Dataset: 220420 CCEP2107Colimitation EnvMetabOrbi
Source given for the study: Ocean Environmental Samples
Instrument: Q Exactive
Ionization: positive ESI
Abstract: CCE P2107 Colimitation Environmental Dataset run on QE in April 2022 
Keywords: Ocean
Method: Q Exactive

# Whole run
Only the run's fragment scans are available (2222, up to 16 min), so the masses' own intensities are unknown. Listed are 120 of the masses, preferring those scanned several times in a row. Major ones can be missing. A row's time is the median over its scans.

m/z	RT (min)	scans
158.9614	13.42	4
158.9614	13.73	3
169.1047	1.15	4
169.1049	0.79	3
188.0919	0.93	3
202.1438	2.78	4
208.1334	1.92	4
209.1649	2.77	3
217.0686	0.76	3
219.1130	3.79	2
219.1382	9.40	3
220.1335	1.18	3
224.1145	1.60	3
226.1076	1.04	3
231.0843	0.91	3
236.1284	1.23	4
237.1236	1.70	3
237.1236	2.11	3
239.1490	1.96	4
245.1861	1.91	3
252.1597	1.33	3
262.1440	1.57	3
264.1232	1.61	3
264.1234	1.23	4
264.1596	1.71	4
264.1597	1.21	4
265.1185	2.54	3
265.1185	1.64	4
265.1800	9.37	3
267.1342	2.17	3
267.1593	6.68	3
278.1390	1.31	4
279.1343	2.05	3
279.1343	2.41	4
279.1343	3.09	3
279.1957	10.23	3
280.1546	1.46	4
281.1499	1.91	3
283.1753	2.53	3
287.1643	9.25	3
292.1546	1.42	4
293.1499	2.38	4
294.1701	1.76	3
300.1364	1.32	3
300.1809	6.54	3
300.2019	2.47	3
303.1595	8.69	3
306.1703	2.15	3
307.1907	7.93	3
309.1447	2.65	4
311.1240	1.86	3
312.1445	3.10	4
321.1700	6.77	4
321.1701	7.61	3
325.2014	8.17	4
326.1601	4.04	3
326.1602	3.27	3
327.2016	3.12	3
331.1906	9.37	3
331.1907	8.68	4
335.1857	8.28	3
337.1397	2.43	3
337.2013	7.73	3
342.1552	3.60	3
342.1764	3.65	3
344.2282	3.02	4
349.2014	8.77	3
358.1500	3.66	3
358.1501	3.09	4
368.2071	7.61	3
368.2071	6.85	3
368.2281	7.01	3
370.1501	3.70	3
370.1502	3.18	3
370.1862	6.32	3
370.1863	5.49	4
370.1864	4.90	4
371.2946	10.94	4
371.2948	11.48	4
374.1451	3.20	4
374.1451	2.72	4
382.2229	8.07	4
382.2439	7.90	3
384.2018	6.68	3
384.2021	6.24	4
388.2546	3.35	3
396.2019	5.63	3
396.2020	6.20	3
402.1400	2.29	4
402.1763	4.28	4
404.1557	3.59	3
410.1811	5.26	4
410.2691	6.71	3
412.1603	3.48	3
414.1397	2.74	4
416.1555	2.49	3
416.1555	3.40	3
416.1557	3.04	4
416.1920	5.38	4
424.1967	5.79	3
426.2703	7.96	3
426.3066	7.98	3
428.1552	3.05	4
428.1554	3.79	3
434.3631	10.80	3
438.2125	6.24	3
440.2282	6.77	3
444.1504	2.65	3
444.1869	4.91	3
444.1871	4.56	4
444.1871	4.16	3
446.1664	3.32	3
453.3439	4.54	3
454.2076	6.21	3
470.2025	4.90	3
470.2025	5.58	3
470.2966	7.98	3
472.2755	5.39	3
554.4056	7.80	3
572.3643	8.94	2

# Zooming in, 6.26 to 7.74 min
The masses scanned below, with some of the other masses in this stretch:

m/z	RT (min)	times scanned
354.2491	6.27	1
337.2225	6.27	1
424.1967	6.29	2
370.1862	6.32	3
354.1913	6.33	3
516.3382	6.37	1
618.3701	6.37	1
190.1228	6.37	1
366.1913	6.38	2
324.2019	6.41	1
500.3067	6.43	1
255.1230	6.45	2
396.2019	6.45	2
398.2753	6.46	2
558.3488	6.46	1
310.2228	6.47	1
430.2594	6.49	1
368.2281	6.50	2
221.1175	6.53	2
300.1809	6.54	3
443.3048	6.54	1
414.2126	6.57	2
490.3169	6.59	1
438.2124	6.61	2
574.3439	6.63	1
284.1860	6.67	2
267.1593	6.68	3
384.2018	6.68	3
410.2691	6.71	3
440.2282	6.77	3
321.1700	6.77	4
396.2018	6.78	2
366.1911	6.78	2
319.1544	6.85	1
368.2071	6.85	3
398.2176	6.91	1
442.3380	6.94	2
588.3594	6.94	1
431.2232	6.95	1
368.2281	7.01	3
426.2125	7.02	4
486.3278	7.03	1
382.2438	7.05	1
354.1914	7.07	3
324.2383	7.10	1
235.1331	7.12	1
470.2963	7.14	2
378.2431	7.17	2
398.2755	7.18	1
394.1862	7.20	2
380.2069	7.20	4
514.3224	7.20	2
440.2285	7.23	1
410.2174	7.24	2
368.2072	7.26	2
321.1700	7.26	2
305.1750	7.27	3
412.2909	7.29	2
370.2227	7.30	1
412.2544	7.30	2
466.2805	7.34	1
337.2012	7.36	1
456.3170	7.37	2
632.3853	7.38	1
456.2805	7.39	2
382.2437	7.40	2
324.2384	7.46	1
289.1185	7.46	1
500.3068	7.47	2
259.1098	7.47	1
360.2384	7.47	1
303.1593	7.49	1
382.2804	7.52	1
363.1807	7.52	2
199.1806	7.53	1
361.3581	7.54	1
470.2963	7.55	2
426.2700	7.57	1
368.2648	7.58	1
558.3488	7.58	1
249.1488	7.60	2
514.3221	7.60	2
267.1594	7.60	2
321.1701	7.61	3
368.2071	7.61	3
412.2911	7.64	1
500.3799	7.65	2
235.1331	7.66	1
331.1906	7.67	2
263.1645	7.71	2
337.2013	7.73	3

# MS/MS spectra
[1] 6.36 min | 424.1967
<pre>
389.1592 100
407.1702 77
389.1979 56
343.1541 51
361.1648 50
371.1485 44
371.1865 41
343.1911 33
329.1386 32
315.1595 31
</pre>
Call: Ion C21H30NO8+, likely [M+NH4]+ of C21H26O8; structure open.
Peak formulas, by exact mass: 315.1595 C19H23O4+ loss of C2H7NO4; 329.1386 C19H21O5+; 343.1541 C20H23O5+; 361.1648 C20H25O6+ loss of CH5NO2; 371.1485 C21H23O6+ loss of 2 H2O + NH3; 389.1592 C21H25O7+ loss of H2O + NH3; 407.1702 C21H27O8+ loss of NH3

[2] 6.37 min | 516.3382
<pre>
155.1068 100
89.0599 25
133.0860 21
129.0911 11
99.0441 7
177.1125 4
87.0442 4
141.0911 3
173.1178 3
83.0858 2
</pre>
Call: Ion C23H50NO11+, likely [M+NH4]+ of C23H46O11; structure open.
Peak formulas, by exact mass: 89.0599 C4H9O2+; 99.0441 C5H7O2+; 129.0911 C7H13O2+; 133.0860 C6H13O3+; 155.1068 C9H15O2+

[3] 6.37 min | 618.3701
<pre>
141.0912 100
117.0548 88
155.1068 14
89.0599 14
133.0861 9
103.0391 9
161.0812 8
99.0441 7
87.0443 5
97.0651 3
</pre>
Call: Ion C27H56NO14+, likely [M+NH4]+ of C27H52O14; structure open. Likely class: Carboxylic acids and derivatives.
Peak formulas, by exact mass: 87.0443 C4H7O2+; 89.0599 C4H9O2+; 99.0441 C5H7O2+; 103.0391 C4H7O3+; 117.0548 C5H9O3+; 133.0861 C6H13O3+; 141.0912 C8H13O2+; 155.1068 C9H15O2+; 161.0812 C7H13O4+

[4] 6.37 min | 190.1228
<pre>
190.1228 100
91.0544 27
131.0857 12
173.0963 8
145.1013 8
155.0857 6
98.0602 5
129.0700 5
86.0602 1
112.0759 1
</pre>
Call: Ion C12H16NO+, likely [M+H]+ of C12H15NO; structure open.
Peak formulas, by exact mass: 86.0602 C4H8NO+ loss of C8H8; 91.0544 C7H7+ loss of C5H9NO; 98.0602 C5H8NO+ loss of C7H8; 129.0700 C10H9+ loss of C2H7NO; 131.0857 C10H11+ loss of C2H5NO; 145.1013 C11H13+ loss of CH3NO; 155.0857 C12H11+ loss of H2O + NH3; 173.0963 C12H13O+ loss of NH3; 190.1228 C12H16NO+ precursor

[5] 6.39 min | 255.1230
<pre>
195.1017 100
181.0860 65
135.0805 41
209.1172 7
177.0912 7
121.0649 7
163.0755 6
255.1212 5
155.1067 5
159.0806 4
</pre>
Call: Ion C13H19O5+, likely [M+H]+ of C13H18O5; structure open.
Peak formulas, by exact mass: 121.0649 C8H9O+ loss of C5H10O4; 135.0805 C9H11O+ loss of C4H8O4; 155.1067 C9H15O2+ loss of C4H4O3; 163.0755 C10H11O2+ loss of C3H8O3; 177.0912 C11H13O2+ loss of C2H6O3; 181.0860 C10H13O3+ loss of C3H6O2; 195.1017 C11H15O3+ loss of C2H4O2; 209.1172 C12H17O3+ loss of CH2O2; 255.1212 C13H19O5+ precursor

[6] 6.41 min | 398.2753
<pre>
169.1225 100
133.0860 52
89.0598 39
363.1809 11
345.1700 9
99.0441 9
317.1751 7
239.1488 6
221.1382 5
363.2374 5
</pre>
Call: Ion C18H40NO8+, likely [M+NH4]+ of C18H36O8; structure open.
Peak formulas, by exact mass: 89.0598 C4H9O2+; 99.0441 C5H7O2+; 133.0860 C6H13O3+; 169.1225 C10H17O2+; 221.1382 C10H21O5+ loss of C8H19NO3; 239.1488 C10H23O6+ loss of C8H17NO2; 363.2374 C18H35O7+ loss of H2O + NH3

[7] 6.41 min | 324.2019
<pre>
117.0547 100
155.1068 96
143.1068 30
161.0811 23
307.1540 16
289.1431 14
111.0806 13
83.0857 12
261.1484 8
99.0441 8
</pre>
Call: Ion C14H30NO7+, likely [M+NH4]+ of C14H26O7; structure open.
Peak formulas, by exact mass: 83.0857 C6H11+; 99.0441 C5H7O2+; 111.0806 C7H11O+; 117.0547 C5H9O3+; 143.1068 C8H15O2+ loss of C6H15NO5; 155.1068 C9H15O2+; 161.0811 C7H13O4+ loss of C7H17NO3

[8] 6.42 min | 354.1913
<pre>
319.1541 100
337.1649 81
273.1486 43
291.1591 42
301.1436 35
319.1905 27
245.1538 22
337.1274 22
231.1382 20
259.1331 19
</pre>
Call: Ion C18H28NO6+, likely [M+NH4]+ of C18H24O6; structure open.
Peak formulas, by exact mass: 231.1382 C15H19O2+ loss of C3H9NO4; 245.1538 C16H21O2+ loss of C2H7NO4; 259.1331 C16H19O3+; 273.1486 C17H21O3+; 291.1591 C17H23O4+ loss of CH5NO2; 301.1436 C18H21O4+ loss of 2 H2O + NH3; 319.1541 C18H23O5+ loss of H2O + NH3; 337.1649 C18H25O6+ loss of NH3

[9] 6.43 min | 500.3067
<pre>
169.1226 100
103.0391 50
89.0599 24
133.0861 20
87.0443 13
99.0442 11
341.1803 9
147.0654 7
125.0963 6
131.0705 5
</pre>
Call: Ion C22H46NO11+, likely [M+NH4]+ of C22H42O11; structure open. Likely class: Carboxylic acids and derivatives.
Peak formulas, by exact mass: 87.0443 C4H7O2+; 89.0599 C4H9O2+; 99.0442 C5H7O2+; 103.0391 C4H7O3+; 125.0963 C8H13O+; 131.0705 C6H11O3+; 133.0861 C6H13O3+; 147.0654 C6H11O4+; 169.1226 C10H17O2+; 341.1803 C14H29O9+ loss of C8H17NO2

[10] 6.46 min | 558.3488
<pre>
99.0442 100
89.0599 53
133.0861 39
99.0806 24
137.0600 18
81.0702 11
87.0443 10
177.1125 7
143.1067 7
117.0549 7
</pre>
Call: Ion C25H52NO12+, likely [M+NH4]+ of C25H48O12; structure open.
Peak formulas, by exact mass: 81.0702 C6H9+; 87.0443 C4H7O2+; 89.0599 C4H9O2+; 99.0442 C5H7O2+; 99.0806 C6H11O+; 117.0549 C5H9O3+; 133.0861 C6H13O3+; 137.0600 C8H9O2+; 143.1067 C8H15O2+; 177.1125 C8H17O4+

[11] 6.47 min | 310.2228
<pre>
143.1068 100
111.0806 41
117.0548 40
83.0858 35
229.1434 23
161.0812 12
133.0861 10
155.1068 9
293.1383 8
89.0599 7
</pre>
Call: Ion C14H32NO6+, likely [M+NH4]+ of C14H28O6; structure open.
Peak formulas, by exact mass: 83.0858 C6H11+; 89.0599 C4H9O2+; 111.0806 C7H11O+; 117.0548 C5H9O3+; 133.0861 C6H13O3+ loss of C8H19NO3; 143.1068 C8H15O2+; 155.1068 C9H15O2+; 161.0812 C7H13O4+; 229.1434 C12H21O4+

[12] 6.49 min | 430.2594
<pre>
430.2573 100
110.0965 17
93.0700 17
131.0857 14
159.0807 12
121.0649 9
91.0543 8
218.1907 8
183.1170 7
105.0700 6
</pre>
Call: The ion is C25H36NO5+.
Peak formulas, by exact mass: 91.0543 C7H7+; 93.0700 C7H9+; 105.0700 C8H9+; 110.0965 C7H12N+; 121.0649 C8H9O+; 131.0857 C10H11+; 159.0807 C11H11O+; 183.1170 C14H15+; 218.1907 C15H24N+; 430.2573 C25H36NO5+ precursor

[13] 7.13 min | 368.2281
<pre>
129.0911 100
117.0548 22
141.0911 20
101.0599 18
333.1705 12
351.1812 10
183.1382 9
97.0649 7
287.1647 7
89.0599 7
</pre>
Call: Ion C16H34NO8+, likely [M+NH4]+ of C16H30O8; structure open.
Peak formulas, by exact mass: 89.0599 C4H9O2+; 97.0649 C6H9O+; 101.0599 C5H9O2+; 117.0548 C5H9O3+; 129.0911 C7H13O2+; 141.0911 C8H13O2+; 183.1382 C11H19O2+

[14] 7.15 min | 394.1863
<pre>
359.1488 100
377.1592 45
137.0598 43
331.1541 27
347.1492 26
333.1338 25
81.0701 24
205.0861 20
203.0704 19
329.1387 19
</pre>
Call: Ion C20H28NO7+, likely [M+NH4]+ of C20H24O7; structure open.
Peak formulas, by exact mass: 81.0701 C6H9+; 137.0598 C8H9O2+; 203.0704 C12H11O3+ loss of C8H17NO4; 205.0861 C12H13O3+ loss of C8H15NO4; 329.1387 C19H21O5+; 331.1541 C19H23O5+ loss of CH5NO2; 333.1338 C18H21O6+ loss of C2H7NO; 347.1492 C19H23O6+ loss of CH5NO; 359.1488 C20H23O6+ loss of H2O + NH3; 377.1592 C20H25O7+ loss of NH3

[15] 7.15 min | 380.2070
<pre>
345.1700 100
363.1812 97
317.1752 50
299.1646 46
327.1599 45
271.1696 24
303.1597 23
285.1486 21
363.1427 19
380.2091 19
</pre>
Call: Ion C20H30NO6+, likely [M+NH4]+ of C20H26O6; structure open.
Peak formulas, by exact mass: 271.1696 C18H23O2+ loss of C2H7NO4; 285.1486 C18H21O3+; 299.1646 C19H23O3+; 303.1597 C18H23O4+ loss of C2H7NO2; 317.1752 C19H25O4+ loss of CH5NO2; 327.1599 C20H23O4+ loss of 2 H2O + NH3; 345.1700 C20H25O5+ loss of H2O + NH3; 363.1812 C20H27O6+ loss of NH3; 380.2091 C20H30NO6+ precursor

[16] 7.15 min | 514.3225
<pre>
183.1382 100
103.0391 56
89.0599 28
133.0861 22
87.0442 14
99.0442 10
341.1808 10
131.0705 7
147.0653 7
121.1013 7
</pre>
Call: Ion C23H48NO11+, likely [M+NH4]+ of C23H44O11; structure open.
Peak formulas, by exact mass: 87.0442 C4H7O2+; 89.0599 C4H9O2+; 99.0442 C5H7O2+; 103.0391 C4H7O3+; 121.1013 C9H13+; 131.0705 C6H11O3+; 133.0861 C6H13O3+; 147.0653 C6H11O4+; 183.1382 C11H19O2+; 341.1808 C14H29O9+ loss of C9H19NO2

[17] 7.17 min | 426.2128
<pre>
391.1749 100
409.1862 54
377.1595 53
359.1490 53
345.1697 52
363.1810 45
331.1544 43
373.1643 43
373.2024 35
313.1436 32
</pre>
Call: Ion C21H32NO8+, likely [M+NH4]+ of C21H28O8; structure open.
Peak formulas, by exact mass: 313.1436 C19H21O4+; 331.1544 C19H23O5+; 345.1697 C20H25O5+; 359.1490 C20H23O6+; 363.1810 C20H27O6+ loss of CH5NO2; 373.1643 C21H25O6+ loss of 2 H2O + NH3; 377.1595 C20H25O7+; 391.1749 C21H27O7+ loss of H2O + NH3; 409.1862 C21H29O8+ loss of NH3

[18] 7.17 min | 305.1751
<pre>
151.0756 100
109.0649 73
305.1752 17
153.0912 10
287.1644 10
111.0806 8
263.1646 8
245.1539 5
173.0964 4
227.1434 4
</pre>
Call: The ion is C18H25O4+.
Peak formulas, by exact mass: 109.0649 C7H9O+ loss of C11H16O3; 111.0806 C7H11O+ loss of C11H14O3; 151.0756 C9H11O2+ loss of C9H14O2; 153.0912 C9H13O2+ loss of C9H12O2; 245.1539 C16H21O2+ loss of C2H4O2; 263.1646 C16H23O3+ loss of C2H2O; 287.1644 C18H23O3+ loss of H2O; 305.1752 C18H25O4+ precursor

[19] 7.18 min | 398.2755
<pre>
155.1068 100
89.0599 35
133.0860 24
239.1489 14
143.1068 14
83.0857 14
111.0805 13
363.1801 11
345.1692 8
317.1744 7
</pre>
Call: Ion C18H40NO8+, likely [M+NH4]+ of C18H36O8; structure open.
Peak formulas, by exact mass: 83.0857 C6H11+; 89.0599 C4H9O2+; 111.0805 C7H11O+; 133.0860 C6H13O3+; 143.1068 C8H15O2+; 155.1068 C9H15O2+; 239.1489 C10H23O6+ loss of C8H17NO2

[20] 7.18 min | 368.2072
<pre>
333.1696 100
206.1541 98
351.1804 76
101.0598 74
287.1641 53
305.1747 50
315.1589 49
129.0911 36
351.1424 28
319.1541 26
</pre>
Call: The ion is C19H30NO6+.
Peak formulas, by exact mass: 101.0598 C5H9O2+; 129.0911 C7H13O2+; 206.1541 C13H20NO+ loss of C6H10O5; 287.1641 C18H23O3+; 305.1747 C18H25O4+ loss of CH5NO2; 315.1589 C19H23O4+ loss of 2 H2O + NH3; 319.1541 C18H23O5+; 333.1696 C19H25O5+ loss of H2O + NH3; 351.1804 C19H27O6+ loss of NH3

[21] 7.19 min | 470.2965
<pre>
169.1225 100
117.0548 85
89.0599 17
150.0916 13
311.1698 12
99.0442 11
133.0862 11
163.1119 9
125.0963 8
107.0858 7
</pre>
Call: Ion C21H44NO10+, likely [M+NH4]+ of C21H40O10; structure open.
Peak formulas, by exact mass: 89.0599 C4H9O2+; 99.0442 C5H7O2+; 107.0858 C8H11+; 117.0548 C5H9O3+; 125.0963 C8H13O+; 133.0862 C6H13O3+; 150.0916 C9H12NO+; 163.1119 C11H15O+; 169.1225 C10H17O2+; 311.1698 C13H27O8+ loss of C8H17NO2

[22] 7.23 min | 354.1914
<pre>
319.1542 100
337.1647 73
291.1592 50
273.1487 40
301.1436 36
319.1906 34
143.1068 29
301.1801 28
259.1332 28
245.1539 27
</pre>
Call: Ion C18H28NO6+, likely [M+NH4]+ of C18H24O6; structure open.
Peak formulas, by exact mass: 143.1068 C8H15O2+; 245.1539 C16H21O2+ loss of C2H7NO4; 259.1332 C16H19O3+; 273.1487 C17H21O3+; 291.1592 C17H23O4+ loss of CH5NO2; 301.1436 C18H21O4+ loss of 2 H2O + NH3; 319.1542 C18H23O5+ loss of H2O + NH3; 337.1647 C18H25O6+ loss of NH3

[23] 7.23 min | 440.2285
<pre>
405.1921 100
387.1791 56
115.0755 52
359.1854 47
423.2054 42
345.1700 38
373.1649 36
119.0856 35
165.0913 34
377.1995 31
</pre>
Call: Ion C22H34NO8+, likely [M+NH4]+ of C22H30O8; structure open.
Peak formulas, by exact mass: 115.0755 C6H11O2+; 119.0856 C9H11+; 165.0913 C10H13O2+; 345.1700 C20H25O5+; 359.1854 C21H27O5+; 373.1649 C21H25O6+; 405.1921 C22H29O7+ loss of H2O + NH3

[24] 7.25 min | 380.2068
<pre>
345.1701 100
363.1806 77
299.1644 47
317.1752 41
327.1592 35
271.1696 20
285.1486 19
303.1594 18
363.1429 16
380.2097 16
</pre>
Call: Ion C20H30NO6+, likely [M+NH4]+ of C20H26O6; structure open.
Peak formulas, by exact mass: 271.1696 C18H23O2+ loss of C2H7NO4; 285.1486 C18H21O3+; 299.1644 C19H23O3+; 303.1594 C18H23O4+ loss of C2H7NO2; 317.1752 C19H25O4+ loss of CH5NO2; 327.1592 C20H23O4+ loss of 2 H2O + NH3; 345.1701 C20H25O5+ loss of H2O + NH3; 363.1806 C20H27O6+ loss of NH3; 380.2097 C20H30NO6+ precursor

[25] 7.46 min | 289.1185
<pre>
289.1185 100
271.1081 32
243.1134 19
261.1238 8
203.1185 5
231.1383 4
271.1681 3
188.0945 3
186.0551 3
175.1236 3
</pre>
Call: Ion C15H17N2O4+, likely [M+H]+ of C15H16N2O4; structure open.
Peak formulas, by exact mass: 175.1236 C11H15N2+ loss of C4H2O4; 186.0551 C11H8NO2+ loss of C4H9NO2; 188.0945 C11H12N2O+•; 203.1185 C12H15N2O+ loss of C3H2O3; 243.1134 C14H15N2O2+ loss of CH2O2; 261.1238 C14H17N2O3+ loss of CO; 271.1081 C15H15N2O3+ loss of H2O; 289.1185 C15H17N2O4+ precursor

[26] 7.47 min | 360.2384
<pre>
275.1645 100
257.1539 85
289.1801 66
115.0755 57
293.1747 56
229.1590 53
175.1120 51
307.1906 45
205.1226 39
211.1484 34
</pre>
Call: Ion C18H34NO6+, likely [M+NH4]+ of C18H30O6; structure open.
Peak formulas, by exact mass: 115.0755 C6H11O2+; 175.1120 C12H15O+; 211.1484 C16H19+; 229.1590 C16H21O+; 257.1539 C17H21O2+; 275.1645 C17H23O3+; 289.1801 C18H25O3+; 293.1747 C17H25O4+; 307.1906 C18H27O4+ loss of 2 H2O + NH3

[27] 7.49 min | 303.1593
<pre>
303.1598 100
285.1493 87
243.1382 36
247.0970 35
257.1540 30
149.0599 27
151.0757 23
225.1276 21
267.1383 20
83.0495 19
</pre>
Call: The ion is C18H23O4+.
Peak formulas, by exact mass: 83.0495 C5H7O+; 149.0599 C9H9O2+ loss of C9H14O2; 151.0757 C9H11O2+ loss of C9H12O2; 225.1276 C16H17O+ loss of C2H6O3; 243.1382 C16H19O2+ loss of C2H4O2; 247.0970 C14H15O4+ loss of C4H8; 257.1540 C17H21O2+ loss of CH2O2; 267.1383 C18H19O2+ loss of 2 H2O; 285.1493 C18H21O3+ loss of H2O; 303.1598 C18H23O4+ precursor

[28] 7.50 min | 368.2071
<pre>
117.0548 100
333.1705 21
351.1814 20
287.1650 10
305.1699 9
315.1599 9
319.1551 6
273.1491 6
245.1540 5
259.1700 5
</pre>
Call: Ion C19H30NO6+, likely [M+NH4]+ of C19H26O6; structure open.
Peak formulas, by exact mass: 117.0548 C5H9O3+; 245.1540 C16H21O2+ loss of C3H9NO4; 259.1700 C17H23O2+ loss of C2H7NO4; 273.1491 C17H21O3+; 287.1650 C18H23O3+; 315.1599 C19H23O4+ loss of 2 H2O + NH3; 319.1551 C18H23O5+; 333.1705 C19H25O5+ loss of H2O + NH3; 351.1814 C19H27O6+ loss of NH3

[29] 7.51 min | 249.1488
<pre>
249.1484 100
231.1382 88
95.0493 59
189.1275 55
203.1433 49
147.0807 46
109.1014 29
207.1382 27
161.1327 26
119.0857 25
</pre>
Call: The ion is C15H21O3+.
Peak formulas, by exact mass: 95.0493 C6H7O+ loss of C9H14O2; 109.1014 C8H13+ loss of C7H8O3; 119.0857 C9H11+ loss of C6H10O3; 147.0807 C10H11O+ loss of C5H10O2; 161.1327 C12H17+ loss of C3H4O3; 189.1275 C13H17O+ loss of C2H4O2; 203.1433 C14H19O+ loss of CH2O2; 207.1382 C13H19O2+ loss of C2H2O; 231.1382 C15H19O2+ loss of H2O; 249.1484 C15H21O3+ precursor

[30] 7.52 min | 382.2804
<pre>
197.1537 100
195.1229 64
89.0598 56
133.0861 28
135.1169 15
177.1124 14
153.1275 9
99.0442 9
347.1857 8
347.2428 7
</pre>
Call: Ion C18H40NO7+, likely [M+NH4]+ of C18H36O7; structure open.
Peak formulas, by exact mass: 89.0598 C4H9O2+; 99.0442 C5H7O2+; 133.0861 C6H13O3+; 135.1169 C10H15+; 153.1275 C10H17O+; 177.1124 C8H17O4+; 195.1229 C8H19O5+ loss of C10H21NO2; 197.1537 C12H21O2+; 347.2428 C18H35O6+ loss of H2O + NH3

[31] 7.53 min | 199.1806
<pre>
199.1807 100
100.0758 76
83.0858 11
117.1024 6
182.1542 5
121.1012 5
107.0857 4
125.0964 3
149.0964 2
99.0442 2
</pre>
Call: Ion C11H23N2O+, likely [M+H]+ of C11H22N2O; structure open.
Peak formulas, by exact mass: 83.0858 C6H11+ loss of C5H12N2O; 100.0758 C5H10NO+ loss of C6H13N; 107.0857 C8H11+; 117.1024 C5H13N2O+ loss of C6H10; 121.1012 C9H13+; 182.1542 C11H20NO+ loss of NH3; 199.1807 C11H23N2O+ precursor

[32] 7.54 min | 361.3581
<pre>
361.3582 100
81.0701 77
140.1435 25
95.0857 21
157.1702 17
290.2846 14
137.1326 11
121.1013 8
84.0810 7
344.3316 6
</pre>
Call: Ion C24H45N2+, likely [M+H]+ of C24H44N2; structure open.
Possible structures for C24H44N2 [M+H]+ (probability): CC(C)=CCCC(C)=CCCC(C)=CCN(CC=C(C)C)CCCCN (in silico): 0.21; none of these: 0.79
Peak formulas, by exact mass: 81.0701 C6H9+; 84.0810 C5H10N+; 95.0857 C7H11+; 121.1013 C9H13+; 137.1326 C10H17+; 140.1435 C9H18N+; 157.1702 C9H21N2+; 290.2846 C20H36N+ loss of C4H9N; 344.3316 C24H42N+ loss of NH3; 361.3582 C24H45N2+ precursor

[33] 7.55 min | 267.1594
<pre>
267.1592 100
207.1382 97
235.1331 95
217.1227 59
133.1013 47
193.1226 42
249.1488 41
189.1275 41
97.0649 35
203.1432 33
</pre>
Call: The ion is C15H23O4+.
Peak formulas, by exact mass: 97.0649 C6H9O+ loss of C9H14O3; 133.1013 C10H13+ loss of C5H10O4; 189.1275 C13H17O+ loss of C2H6O3; 193.1226 C12H17O2+ loss of C3H6O2; 203.1432 C14H19O+ loss of CH2O2 + H2O; 207.1382 C13H19O2+ loss of C2H4O2; 217.1227 C14H17O2+; 235.1331 C14H19O3+ loss of CH4O; 249.1488 C15H21O3+ loss of H2O; 267.1592 C15H23O4+ precursor

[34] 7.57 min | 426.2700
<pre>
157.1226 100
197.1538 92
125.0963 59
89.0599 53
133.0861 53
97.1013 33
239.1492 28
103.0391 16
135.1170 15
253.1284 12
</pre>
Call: Tentative composition C19H40NO9+.
Peak formulas, by exact mass: 89.0599 C4H9O2+; 97.1013 C7H13+; 103.0391 C4H7O3+; 125.0963 C8H13O+; 133.0861 C6H13O3+; 135.1170 C10H15+; 157.1226 C9H17O2+; 197.1538 C12H21O2+; 239.1492 C10H23O6+ loss of C9H17NO3; 253.1284 C10H21O7+ loss of C9H19NO2

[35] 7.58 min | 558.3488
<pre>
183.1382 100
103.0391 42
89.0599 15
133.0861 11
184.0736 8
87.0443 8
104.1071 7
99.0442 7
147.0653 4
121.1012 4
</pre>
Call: Ion C25H52NO12+, likely [M+NH4]+ of C25H48O12; structure open.
Peak formulas, by exact mass: 87.0443 C4H7O2+; 89.0599 C4H9O2+; 99.0442 C5H7O2+; 103.0391 C4H7O3+; 121.1012 C9H13+; 133.0861 C6H13O3+; 147.0653 C6H11O4+; 183.1382 C11H19O2+

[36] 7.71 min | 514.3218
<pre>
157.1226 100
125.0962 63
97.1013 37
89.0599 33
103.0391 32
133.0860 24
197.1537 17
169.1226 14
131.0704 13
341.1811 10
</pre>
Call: Ion C23H48NO11+, likely [M+NH4]+ of C23H44O11; structure open.
Peak formulas, by exact mass: 89.0599 C4H9O2+; 97.1013 C7H13+; 103.0391 C4H7O3+; 125.0962 C8H13O+; 131.0704 C6H11O3+; 133.0860 C6H13O3+; 157.1226 C9H17O2+; 169.1226 C10H17O2+; 197.1537 C12H21O2+; 341.1811 C14H29O9+ loss of C9H19NO2

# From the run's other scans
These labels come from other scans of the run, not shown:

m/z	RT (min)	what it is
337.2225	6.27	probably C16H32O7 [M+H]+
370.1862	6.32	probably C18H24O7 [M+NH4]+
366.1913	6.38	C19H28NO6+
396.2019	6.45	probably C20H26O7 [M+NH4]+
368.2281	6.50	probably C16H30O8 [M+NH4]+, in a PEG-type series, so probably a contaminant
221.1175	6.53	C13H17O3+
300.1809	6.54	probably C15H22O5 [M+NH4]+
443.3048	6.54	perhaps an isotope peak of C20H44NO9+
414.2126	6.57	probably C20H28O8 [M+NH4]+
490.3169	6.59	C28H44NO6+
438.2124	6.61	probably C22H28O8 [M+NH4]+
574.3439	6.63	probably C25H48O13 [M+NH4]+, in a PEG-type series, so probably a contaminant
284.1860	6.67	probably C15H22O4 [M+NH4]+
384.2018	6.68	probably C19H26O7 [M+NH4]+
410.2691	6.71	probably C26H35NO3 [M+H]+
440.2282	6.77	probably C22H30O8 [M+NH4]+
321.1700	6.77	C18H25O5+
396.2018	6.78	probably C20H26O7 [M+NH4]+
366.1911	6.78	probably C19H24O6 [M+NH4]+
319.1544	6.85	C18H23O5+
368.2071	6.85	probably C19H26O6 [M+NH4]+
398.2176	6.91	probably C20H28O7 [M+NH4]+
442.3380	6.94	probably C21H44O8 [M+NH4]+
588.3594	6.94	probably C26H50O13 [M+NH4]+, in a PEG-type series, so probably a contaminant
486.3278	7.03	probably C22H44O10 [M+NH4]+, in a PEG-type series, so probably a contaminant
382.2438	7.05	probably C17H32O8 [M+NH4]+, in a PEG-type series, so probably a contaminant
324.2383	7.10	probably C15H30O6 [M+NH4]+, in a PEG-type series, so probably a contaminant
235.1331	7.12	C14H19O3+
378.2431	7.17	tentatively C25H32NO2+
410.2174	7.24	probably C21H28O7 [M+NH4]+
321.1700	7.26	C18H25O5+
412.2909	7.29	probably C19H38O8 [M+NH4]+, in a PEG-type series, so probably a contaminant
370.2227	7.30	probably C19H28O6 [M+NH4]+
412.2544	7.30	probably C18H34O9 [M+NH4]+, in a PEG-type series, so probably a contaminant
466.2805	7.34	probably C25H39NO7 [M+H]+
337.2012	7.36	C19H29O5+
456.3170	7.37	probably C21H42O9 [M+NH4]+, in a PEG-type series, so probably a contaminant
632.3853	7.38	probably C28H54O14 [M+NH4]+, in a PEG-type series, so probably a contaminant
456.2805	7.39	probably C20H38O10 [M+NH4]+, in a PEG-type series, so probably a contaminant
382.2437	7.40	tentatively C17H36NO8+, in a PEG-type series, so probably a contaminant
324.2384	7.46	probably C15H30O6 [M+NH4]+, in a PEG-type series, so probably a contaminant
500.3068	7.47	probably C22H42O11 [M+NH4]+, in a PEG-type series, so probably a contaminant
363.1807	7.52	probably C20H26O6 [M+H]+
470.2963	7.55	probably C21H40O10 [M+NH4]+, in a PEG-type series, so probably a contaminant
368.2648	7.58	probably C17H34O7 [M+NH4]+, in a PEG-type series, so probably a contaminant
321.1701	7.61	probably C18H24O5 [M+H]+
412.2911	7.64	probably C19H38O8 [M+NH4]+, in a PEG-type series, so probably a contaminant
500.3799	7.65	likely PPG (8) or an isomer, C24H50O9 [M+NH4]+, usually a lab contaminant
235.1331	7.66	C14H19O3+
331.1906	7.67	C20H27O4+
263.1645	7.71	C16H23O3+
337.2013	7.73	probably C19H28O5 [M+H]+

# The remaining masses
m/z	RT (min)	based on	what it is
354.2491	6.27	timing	probably [M+NH4]+ of the molecule that gives 337.2225 (C16H32O7)
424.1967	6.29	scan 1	probably C21H26O8 [M+NH4]+
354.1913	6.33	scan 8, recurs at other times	probably C18H24O6 [M+NH4]+ (perhaps background, or a peak's tail)
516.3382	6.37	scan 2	probably C23H46O11 [M+NH4]+, in a PEG-type series, so probably a contaminant
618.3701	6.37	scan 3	probably C27H52O14 [M+NH4]+, in a PEG-type series, so probably a contaminant
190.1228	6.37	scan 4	probably C12H15NO [M+H]+
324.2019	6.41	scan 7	probably C14H26O7 [M+NH4]+, in a PEG-type series, so probably a contaminant
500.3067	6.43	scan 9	probably C22H42O11 [M+NH4]+, in a PEG-type series, so probably a contaminant
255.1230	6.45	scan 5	probably C13H18O5 [M+H]+
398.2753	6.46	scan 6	probably C18H36O8 [M+NH4]+, in a PEG-type series, so probably a contaminant
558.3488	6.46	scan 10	probably C25H48O12 [M+NH4]+
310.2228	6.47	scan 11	probably C14H28O6 [M+NH4]+, in a PEG-type series, so probably a contaminant
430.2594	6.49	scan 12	C25H36NO5+
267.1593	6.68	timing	probably [M+H]+ of the molecule that gives 284.1860 (C15H22O4)
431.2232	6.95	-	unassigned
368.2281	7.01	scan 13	probably C16H30O8 [M+NH4]+, in a PEG-type series, so probably a contaminant
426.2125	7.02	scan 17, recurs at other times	probably C21H28O8 [M+NH4]+ (perhaps background, or a peak's tail)
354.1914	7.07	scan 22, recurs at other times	probably C18H24O6 [M+NH4]+ (perhaps background, or a peak's tail)
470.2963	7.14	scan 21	probably C21H40O10 [M+NH4]+, in a PEG-type series, so probably a contaminant
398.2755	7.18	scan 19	probably C18H36O8 [M+NH4]+, in a PEG-type series, so probably a contaminant
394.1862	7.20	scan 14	probably C20H24O7 [M+NH4]+
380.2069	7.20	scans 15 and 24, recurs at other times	probably C20H26O6 [M+NH4]+ (perhaps background, or a peak's tail)
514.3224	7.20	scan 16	probably C23H44O11 [M+NH4]+, in a PEG-type series, so probably a contaminant
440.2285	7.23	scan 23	probably C22H30O8 [M+NH4]+
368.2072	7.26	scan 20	C19H30NO6+
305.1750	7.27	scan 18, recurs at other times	C18H25O4+ (perhaps background, or a peak's tail)
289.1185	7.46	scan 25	probably C15H16N2O4 [M+H]+
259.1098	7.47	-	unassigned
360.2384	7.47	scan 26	probably C18H30O6 [M+NH4]+
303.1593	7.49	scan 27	C18H23O4+
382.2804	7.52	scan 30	probably C18H36O7 [M+NH4]+
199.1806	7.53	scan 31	probably C11H22N2O [M+H]+
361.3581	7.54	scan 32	probably C24H44N2 [M+H]+
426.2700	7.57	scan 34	tentatively C19H40NO9+, in a PEG-type series, so probably a contaminant
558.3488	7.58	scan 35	probably C25H48O12 [M+NH4]+, in a PEG-type series, so probably a contaminant
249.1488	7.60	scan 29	C15H21O3+
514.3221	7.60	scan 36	probably C23H44O11 [M+NH4]+, in a PEG-type series, so probably a contaminant
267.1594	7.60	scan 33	C15H23O4+
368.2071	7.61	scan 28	probably C19H26O6 [M+NH4]+

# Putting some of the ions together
- At 6.27 min, 2 masses probably come from one molecule, C16H32O7: 337.2225 [M+H]+ and 354.2491 [M+NH4]+.
- At 6.67 min, 2 masses probably come from one molecule, C15H22O4: 284.1860 [M+NH4]+ and 267.1593 [M+H]+.